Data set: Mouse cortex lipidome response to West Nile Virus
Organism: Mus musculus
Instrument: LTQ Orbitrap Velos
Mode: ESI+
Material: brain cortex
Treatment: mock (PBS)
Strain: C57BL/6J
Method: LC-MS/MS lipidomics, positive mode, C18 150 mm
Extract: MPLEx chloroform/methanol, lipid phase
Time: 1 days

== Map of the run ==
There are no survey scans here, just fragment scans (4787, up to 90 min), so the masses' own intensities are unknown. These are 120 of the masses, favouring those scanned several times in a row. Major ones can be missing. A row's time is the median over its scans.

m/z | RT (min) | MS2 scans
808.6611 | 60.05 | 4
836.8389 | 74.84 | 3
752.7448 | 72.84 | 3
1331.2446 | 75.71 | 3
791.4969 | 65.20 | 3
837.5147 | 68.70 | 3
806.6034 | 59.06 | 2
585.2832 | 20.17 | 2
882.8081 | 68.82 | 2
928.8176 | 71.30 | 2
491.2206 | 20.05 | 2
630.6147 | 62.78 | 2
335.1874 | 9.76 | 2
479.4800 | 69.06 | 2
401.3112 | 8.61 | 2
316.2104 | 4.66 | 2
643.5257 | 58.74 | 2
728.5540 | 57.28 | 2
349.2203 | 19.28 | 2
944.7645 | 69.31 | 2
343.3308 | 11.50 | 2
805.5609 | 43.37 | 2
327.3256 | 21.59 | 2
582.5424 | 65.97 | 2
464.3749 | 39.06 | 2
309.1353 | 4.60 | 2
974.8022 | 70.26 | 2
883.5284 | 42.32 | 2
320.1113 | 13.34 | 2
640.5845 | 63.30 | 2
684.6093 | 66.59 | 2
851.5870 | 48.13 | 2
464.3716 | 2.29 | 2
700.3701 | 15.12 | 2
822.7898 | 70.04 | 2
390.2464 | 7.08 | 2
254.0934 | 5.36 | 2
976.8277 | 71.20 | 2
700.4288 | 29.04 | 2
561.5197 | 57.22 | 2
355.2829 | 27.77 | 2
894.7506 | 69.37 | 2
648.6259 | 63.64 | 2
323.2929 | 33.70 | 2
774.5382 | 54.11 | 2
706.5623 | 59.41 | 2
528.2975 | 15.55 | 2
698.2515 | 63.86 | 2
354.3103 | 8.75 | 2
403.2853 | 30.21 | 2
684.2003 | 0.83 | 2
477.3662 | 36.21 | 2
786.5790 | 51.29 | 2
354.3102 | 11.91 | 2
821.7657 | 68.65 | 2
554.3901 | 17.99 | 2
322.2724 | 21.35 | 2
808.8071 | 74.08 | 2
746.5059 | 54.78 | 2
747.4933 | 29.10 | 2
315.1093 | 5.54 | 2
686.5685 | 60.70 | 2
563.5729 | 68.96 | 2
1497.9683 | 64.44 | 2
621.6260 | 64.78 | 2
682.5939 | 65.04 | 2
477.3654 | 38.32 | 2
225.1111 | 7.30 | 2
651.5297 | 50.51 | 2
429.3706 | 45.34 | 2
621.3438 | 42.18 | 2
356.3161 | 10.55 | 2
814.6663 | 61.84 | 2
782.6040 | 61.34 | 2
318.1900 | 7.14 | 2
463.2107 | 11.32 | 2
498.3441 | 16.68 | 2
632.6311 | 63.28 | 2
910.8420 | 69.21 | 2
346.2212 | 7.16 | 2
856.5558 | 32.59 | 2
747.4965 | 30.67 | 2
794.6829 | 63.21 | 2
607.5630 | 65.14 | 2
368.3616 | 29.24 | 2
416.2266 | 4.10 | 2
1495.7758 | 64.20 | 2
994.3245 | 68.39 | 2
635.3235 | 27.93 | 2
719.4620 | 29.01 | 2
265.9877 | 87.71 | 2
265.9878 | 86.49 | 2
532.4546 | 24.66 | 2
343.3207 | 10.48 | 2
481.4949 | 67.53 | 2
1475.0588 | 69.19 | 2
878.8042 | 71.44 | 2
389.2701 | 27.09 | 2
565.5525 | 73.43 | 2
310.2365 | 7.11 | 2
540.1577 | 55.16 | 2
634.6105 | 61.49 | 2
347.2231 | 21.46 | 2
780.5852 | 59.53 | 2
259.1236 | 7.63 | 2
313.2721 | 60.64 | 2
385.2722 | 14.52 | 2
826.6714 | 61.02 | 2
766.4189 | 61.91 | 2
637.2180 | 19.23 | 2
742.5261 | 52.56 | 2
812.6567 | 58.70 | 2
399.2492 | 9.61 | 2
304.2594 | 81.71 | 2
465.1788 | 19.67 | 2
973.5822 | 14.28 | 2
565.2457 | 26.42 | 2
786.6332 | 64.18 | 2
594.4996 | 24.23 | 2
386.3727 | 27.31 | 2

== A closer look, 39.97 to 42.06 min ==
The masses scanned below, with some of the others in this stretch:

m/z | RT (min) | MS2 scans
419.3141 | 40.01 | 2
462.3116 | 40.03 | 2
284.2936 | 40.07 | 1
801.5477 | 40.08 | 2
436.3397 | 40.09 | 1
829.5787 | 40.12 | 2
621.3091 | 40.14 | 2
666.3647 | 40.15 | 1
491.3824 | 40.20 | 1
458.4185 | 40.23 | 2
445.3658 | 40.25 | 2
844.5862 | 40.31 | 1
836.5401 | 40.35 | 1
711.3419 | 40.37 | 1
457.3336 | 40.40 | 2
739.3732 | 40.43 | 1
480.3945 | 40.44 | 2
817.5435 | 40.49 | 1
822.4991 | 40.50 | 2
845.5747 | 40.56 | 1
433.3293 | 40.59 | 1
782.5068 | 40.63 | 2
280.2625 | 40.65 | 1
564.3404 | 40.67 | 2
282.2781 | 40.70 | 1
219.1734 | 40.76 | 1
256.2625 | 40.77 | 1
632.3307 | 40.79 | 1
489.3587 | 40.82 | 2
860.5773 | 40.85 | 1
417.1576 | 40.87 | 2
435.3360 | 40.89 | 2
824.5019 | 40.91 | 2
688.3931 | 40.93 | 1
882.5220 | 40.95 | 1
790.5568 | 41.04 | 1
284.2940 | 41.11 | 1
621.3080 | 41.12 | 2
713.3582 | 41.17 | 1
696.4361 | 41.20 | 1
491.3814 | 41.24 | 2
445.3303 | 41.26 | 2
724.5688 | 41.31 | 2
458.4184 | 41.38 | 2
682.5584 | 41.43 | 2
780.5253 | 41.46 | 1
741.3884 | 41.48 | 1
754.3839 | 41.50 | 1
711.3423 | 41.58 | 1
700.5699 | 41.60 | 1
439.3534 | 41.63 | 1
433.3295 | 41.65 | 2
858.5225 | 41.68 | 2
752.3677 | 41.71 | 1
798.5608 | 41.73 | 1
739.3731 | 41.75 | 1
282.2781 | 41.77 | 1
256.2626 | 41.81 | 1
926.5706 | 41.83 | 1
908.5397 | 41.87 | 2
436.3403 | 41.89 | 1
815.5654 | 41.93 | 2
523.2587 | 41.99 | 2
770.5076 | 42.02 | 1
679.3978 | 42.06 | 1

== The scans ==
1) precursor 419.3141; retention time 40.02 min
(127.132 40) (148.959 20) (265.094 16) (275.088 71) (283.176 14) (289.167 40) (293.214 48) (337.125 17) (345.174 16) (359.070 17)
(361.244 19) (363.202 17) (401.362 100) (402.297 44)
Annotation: Composition C26H43O4+; not identified further. A better scan would help confirm this. Some main peaks are unassigned, so the spectrum may be mixed.

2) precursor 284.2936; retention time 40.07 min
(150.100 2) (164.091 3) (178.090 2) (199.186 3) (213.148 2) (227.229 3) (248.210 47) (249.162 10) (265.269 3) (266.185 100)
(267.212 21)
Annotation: Best ion formula, uncertain: C18H38NO+. Some main peaks are unassigned, so the spectrum may be mixed.

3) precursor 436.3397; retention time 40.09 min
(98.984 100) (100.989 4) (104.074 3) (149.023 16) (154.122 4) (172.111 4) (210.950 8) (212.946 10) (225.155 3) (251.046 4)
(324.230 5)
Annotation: Best ion formula, uncertain: C26H46NO4+. Some main peaks are unassigned, so the spectrum may be mixed.

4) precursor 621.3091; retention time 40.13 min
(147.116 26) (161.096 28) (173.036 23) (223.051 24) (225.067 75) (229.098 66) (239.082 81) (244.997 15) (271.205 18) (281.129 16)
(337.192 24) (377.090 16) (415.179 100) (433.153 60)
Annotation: Best ion formula, uncertain: C33H51O7P2+. Estimated probability 0.52.
Peak formulas, by exact mass:
- 147.116 C11H15+
- 161.096 C11H13O+
- 173.036 C7H10O3P+
- 223.051 C11H12O3P+
- 225.067 C11H14O3P+
- 229.098 C11H18O3P+
- 239.082 C12H16O3P+
- 244.997 C5H11O7P2+
- 271.205 C19H27O+
- 281.129 C15H22O3P+
- 337.192 C19H30O3P+
- 377.090 C15H23O7P2+
- 415.179 C20H33O5P2+
- 433.153 C19H31O7P2+ (C14H20 lost)

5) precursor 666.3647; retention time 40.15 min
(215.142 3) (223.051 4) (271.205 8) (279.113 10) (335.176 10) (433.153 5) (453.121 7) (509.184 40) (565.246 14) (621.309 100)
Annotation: Neutral losses: C2H7N to 621.309. Tentative formulas, best first: C29H57NNaO14+, score 0.09.

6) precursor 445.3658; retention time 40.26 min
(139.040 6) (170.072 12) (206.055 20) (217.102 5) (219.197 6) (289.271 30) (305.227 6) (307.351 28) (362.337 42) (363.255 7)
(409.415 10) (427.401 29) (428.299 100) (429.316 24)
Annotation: Best ion formula, uncertain: C29H49O3+. A better scan would help confirm this. Some main peaks are unassigned, so the spectrum may be mixed.

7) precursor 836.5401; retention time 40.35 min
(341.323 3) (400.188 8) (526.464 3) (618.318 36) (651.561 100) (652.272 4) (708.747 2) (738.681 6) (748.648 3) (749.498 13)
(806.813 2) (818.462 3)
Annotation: Best ion formula, uncertain: C46H79NO10P+. A better scan would help confirm this. Estimated probability 0.72.

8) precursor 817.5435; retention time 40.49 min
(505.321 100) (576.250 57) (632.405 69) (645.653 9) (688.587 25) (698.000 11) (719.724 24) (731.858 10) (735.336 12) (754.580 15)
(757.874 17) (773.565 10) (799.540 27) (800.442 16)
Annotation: Best ion formula, uncertain: C48H73N4O7+. Another ion of the same compound would help confirm this.

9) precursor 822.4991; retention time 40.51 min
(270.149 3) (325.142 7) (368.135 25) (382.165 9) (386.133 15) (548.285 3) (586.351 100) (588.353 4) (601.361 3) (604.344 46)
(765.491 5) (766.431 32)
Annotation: Likely formula C48H69N3O7 ([M+Na]+, ion C48H69N3NaO7+). A better scan would help confirm this. Estimated probability 0.83.
Peak formulas, by exact mass:
- 325.142 C20H21O4+
- 368.135 C21H19N3NaO2+
- 382.165 C22H24NO5+
- 604.344 C34H49N2NaO6+•
Possible structures for C48H69N3O7 [M+Na]+ (probability):
- CC(C)(C)c1cc(Cn2c(=O)n(Cc3cc(C(C)(C)C)c(O)c(C(C)(C)C)c3)c(=O)n(Cc3cc(C(C)(C)C)c(O)c(C(C)(C)CO)c3)c2=O)cc(C(C)(C)C)c1O (in silico), p=5%
- CC(C)(C)c1cc(Cn2c(=O)n(Cc3cc(C(C)(C)C)c(O)c(C(C)(C)C)c3)c(=O)n(C(O)c3cc(C(C)(C)C)c(O)c(C(C)(C)C)c3)c2=O)cc(C(C)(C)C)c1O (in silico), p=3%
- CC(C)(C)c1cc(Cn2c(=O)n(Cc3cc(C(C)(C)C)c(O)c(C(C)(C)C)c3)c(=O)n(Cc3cc(C(C)(C)C)c(O)c(C(C)(C)C)c3O)c2=O)cc(C(C)(C)C)c1O (in silico), p=3%
- other, p=89%

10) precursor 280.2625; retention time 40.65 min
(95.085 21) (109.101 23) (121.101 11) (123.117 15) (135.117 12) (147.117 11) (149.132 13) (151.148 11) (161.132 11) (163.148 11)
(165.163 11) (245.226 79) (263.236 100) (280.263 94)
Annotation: Probably FA 18:2 amide, C18H33NO, as [M+H]+. Estimated probability 0.81.
Peak formulas, by exact mass:
- 95.085 C7H11+ (C11H23NO lost)
- 109.101 C8H13+ (C10H21NO lost)
- 121.101 C9H13+ (C9H21NO lost)
- 123.117 C9H15+ (C9H19NO lost)
- 135.117 C10H15+ (C8H19NO lost)
- 147.117 C11H15+
- 149.132 C11H17+ (C7H17NO lost)
- 151.148 C11H19+ (C7H15NO lost)
- 163.148 C12H19+ (C6H15NO lost)
- 165.163 C12H21+ (C6H13NO lost)
- 245.226 C18H29+ (H2O + NH3 lost)
- 263.236 C18H31O+ (NH3 lost)
- 280.263 C18H34NO+ precursor

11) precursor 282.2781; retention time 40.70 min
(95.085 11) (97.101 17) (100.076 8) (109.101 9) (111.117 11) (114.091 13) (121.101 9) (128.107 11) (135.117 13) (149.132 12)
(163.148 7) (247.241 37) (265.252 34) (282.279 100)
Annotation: A weak lead: FA 18:1 amide, C18H35NO, [M+H]+. Estimated probability 0.53.
Peak formulas, by exact mass:
- 95.085 C7H11+ (C11H25NO lost)
- 97.101 C7H13+ (C11H23NO lost)
- 100.076 C5H10NO+ (C13H26 lost)
- 109.101 C8H13+ (C10H23NO lost)
- 111.117 C8H15+ (C10H21NO lost)
- 114.091 C6H12NO+ (C12H24 lost)
- 121.101 C9H13+
- 128.107 C7H14NO+ (C11H22 lost)
- 135.117 C10H15+
- 149.132 C11H17+
- 247.241 C18H31+ (H2O + NH3 lost)
- 265.252 C18H33O+ (NH3 lost)
- 282.279 C18H36NO+ precursor

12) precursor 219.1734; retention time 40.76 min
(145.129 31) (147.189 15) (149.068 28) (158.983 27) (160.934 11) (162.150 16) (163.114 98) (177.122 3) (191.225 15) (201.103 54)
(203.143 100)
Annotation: Best ion formula, uncertain: C15H23O+. Some main peaks are unassigned, so the spectrum may be mixed.

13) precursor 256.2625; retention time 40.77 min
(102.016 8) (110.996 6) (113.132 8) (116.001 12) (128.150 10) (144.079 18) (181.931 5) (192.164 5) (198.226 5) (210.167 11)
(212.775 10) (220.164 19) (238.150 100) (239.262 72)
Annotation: Best ion formula, uncertain: C16H34NO+. A better scan would help confirm this.

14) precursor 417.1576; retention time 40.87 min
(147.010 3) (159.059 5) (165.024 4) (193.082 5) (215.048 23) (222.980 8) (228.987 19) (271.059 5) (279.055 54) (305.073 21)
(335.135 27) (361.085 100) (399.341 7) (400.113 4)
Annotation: Best ion formula, uncertain: C19H31O6P2+. A better scan would help confirm this.

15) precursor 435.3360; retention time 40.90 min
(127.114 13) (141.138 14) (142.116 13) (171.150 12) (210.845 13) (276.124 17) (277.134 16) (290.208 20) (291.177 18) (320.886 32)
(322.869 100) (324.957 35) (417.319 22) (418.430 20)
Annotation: By mass alone: 171.150 C9H19N2O+, 141.138 C8H17N2+.

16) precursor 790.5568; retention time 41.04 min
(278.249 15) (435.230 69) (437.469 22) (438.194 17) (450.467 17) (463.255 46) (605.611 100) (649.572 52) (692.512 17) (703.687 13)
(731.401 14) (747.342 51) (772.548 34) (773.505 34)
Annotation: Best ion formula, uncertain: C42H81NO10P+. A better scan would help confirm this.

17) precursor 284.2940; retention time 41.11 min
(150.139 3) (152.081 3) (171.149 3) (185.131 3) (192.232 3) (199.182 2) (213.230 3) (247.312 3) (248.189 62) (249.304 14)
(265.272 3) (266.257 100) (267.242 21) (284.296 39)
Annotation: Best ion formula, uncertain: C18H38NO+. Some main peaks are unassigned, so the spectrum may be mixed.

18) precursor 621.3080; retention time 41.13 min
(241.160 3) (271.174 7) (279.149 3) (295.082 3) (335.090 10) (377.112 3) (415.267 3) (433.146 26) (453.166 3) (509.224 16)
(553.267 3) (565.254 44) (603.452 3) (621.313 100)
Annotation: Composition C33H51O7P2+; not identified further. A better scan would help confirm this.

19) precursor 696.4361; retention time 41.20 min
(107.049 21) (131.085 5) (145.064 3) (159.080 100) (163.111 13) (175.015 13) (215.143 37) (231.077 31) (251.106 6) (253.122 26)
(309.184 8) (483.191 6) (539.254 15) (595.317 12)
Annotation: Tentative formulas, best first: C41H63NO6P+, score 0.10.

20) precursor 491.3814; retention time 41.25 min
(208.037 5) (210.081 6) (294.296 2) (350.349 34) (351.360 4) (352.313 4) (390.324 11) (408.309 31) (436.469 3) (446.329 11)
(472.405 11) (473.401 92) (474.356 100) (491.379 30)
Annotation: Best ion formula, uncertain: C29H51N2O4+.

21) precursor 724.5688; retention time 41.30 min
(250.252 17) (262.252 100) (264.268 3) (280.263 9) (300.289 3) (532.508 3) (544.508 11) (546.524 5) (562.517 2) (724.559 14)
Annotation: A weak lead: HexCer 36:3;O2, C42H77NO8, [M+H]+. Estimated probability 0.64.
Peak formulas, by exact mass:
- 250.252 C17H32N+
- 262.252 C18H32N+
- 280.263 C18H34NO+
- 544.508 C36H66NO2+ (C6H12O6 lost)
- 546.524 C36H68NO2+ (C6H10O6 lost)

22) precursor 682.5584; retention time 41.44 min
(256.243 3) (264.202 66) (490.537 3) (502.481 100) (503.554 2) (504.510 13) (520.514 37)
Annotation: Composition C40H76NO7+; not identified further. A better scan would help confirm this.

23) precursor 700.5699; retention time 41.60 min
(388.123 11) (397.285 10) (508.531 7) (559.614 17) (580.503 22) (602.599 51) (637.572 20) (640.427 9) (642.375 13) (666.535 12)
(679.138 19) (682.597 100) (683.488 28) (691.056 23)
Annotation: Composition C40H78NO8+; not identified further. A better scan would help confirm this. Some main peaks are unassigned, so the spectrum may be mixed.

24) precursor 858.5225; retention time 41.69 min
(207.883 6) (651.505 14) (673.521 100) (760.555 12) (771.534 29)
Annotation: PS 42:9, C48H76NO10P, [M+H]+; phosphatidylserine by its class-specific fragments.
Peak formulas, by exact mass:
- 771.534 C46H76O7P+ (C2HNO3 lost)

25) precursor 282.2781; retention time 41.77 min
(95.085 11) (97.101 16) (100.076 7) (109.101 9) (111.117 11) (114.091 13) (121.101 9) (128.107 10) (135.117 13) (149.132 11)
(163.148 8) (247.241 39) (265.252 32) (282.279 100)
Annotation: A weak lead: FA 18:1 amide, C18H35NO, [M+H]+. Estimated probability 0.53.
Peak formulas, by exact mass:
- 95.085 C7H11+ (C11H25NO lost)
- 97.101 C7H13+ (C11H23NO lost)
- 100.076 C5H10NO+ (C13H26 lost)
- 109.101 C8H13+ (C10H23NO lost)
- 111.117 C8H15+ (C10H21NO lost)
- 114.091 C6H12NO+ (C12H24 lost)
- 121.101 C9H13+
- 128.107 C7H14NO+ (C11H22 lost)
- 135.117 C10H15+
- 149.132 C11H17+
- 247.241 C18H31+ (H2O + NH3 lost)
- 265.252 C18H33O+ (NH3 lost)
- 282.279 C18H36NO+ precursor

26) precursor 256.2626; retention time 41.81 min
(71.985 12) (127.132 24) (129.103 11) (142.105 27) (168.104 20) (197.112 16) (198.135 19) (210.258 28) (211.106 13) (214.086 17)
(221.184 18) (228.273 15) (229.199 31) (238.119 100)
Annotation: Neutral losses: CH2O2 to 210.258.

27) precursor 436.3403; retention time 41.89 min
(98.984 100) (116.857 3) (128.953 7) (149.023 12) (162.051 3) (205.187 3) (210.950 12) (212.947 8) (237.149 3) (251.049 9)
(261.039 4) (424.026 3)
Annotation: Best ion formula, uncertain: C26H46NO4+. Some main peaks are unassigned, so the spectrum may be mixed.

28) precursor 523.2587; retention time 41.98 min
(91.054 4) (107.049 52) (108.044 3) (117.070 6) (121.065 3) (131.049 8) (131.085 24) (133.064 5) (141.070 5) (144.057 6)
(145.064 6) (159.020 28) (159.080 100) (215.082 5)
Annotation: By mass alone: 131.085 C10H11+, 117.070 C9H9+.

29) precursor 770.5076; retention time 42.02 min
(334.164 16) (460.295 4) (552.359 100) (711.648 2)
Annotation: A weak lead: PE 40:8, C45H74NO8P, [M+H-H2O]+. Estimated probability 0.59.
Peak formulas, by exact mass:
- 552.359 C34H51NO3P+

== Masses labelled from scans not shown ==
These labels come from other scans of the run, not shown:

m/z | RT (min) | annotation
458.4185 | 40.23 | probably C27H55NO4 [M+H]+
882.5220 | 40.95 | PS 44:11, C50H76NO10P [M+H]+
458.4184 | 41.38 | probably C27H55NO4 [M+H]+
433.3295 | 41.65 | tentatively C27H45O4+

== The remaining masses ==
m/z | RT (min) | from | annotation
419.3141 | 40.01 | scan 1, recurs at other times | probably C26H43O4+ (the spectrum may be mixed) (perhaps background, or a peak's tail)
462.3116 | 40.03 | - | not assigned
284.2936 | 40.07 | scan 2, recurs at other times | tentatively C18H38NO+ (the spectrum may be mixed) (perhaps background, or a peak's tail)
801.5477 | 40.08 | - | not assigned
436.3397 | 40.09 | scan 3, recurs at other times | tentatively C26H46NO4+ (the spectrum may be mixed) (perhaps background, or a peak's tail)
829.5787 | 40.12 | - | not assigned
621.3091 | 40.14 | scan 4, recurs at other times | tentatively C33H51O7P2+ (perhaps background, or a peak's tail)
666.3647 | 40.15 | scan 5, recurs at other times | not assigned (perhaps background, or a peak's tail)
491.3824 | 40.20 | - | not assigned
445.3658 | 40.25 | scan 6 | tentatively C29H49O3+ (the spectrum may be mixed)
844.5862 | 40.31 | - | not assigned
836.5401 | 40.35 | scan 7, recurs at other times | tentatively C46H79NO10P+ (perhaps background, or a peak's tail)
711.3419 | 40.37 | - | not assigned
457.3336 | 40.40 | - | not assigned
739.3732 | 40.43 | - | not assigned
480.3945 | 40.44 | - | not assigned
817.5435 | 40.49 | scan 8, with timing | probably [M+NH4]+ of the molecule that gives 822.4991 (C48H69N3O7)
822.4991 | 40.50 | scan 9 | probably C48H69N3O7 [M+Na]+
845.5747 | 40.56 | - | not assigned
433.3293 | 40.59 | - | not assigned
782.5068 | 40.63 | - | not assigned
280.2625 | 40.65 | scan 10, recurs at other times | likely FA 18:2 amide, C18H33NO [M+H]+ (perhaps background, or a peak's tail)
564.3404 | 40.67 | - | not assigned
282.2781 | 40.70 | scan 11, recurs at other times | tentatively FA 18:1 amide, C18H35NO [M+H]+, usually a lab contaminant (perhaps background, or a peak's tail)
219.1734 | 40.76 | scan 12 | tentatively C15H23O+ (the spectrum may be mixed)
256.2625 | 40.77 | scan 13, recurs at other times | tentatively C16H34NO+ (perhaps background, or a peak's tail)
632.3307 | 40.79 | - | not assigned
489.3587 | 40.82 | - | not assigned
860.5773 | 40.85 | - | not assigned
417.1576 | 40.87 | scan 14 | tentatively C19H31O6P2+
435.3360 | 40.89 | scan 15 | not assigned
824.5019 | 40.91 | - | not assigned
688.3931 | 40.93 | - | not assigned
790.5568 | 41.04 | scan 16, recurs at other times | tentatively C42H81NO10P+ (perhaps background, or a peak's tail)
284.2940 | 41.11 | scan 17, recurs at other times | tentatively C18H38NO+ (the spectrum may be mixed) (perhaps background, or a peak's tail)
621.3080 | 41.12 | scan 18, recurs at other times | probably C33H51O7P2+ (perhaps background, or a peak's tail)
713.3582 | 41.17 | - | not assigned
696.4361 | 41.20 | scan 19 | not assigned
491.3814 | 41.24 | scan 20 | tentatively C29H51N2O4+
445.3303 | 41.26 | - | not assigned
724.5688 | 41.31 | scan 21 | tentatively HexCer 36:3;O2, C42H77NO8 [M+H]+
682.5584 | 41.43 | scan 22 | probably C40H76NO7+
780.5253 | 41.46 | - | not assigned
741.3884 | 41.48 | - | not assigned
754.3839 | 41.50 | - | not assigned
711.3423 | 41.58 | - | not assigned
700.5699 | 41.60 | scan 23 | probably C40H78NO8+ (the spectrum may be mixed)
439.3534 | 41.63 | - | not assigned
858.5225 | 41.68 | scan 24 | PS 42:9, C48H76NO10P [M+H]+
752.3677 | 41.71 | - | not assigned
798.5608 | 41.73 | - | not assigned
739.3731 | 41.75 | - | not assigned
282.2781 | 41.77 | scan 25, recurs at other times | tentatively FA 18:1 amide, C18H35NO [M+H]+, usually a lab contaminant (perhaps background, or a peak's tail)
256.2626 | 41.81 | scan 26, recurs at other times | not assigned (perhaps background, or a peak's tail)
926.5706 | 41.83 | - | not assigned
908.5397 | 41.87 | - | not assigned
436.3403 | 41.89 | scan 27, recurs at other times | tentatively C26H46NO4+ (the spectrum may be mixed) (perhaps background, or a peak's tail)
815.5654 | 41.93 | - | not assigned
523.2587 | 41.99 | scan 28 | not assigned
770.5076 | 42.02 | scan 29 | tentatively PE 40:8, C45H74NO8P [M+H-H2O]+
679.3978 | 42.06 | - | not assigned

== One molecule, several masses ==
- At 40.50 min, 2 masses probably come from one molecule, C48H69N3O7: 822.4991 [M+Na]+ and 817.5435 [M+NH4]+.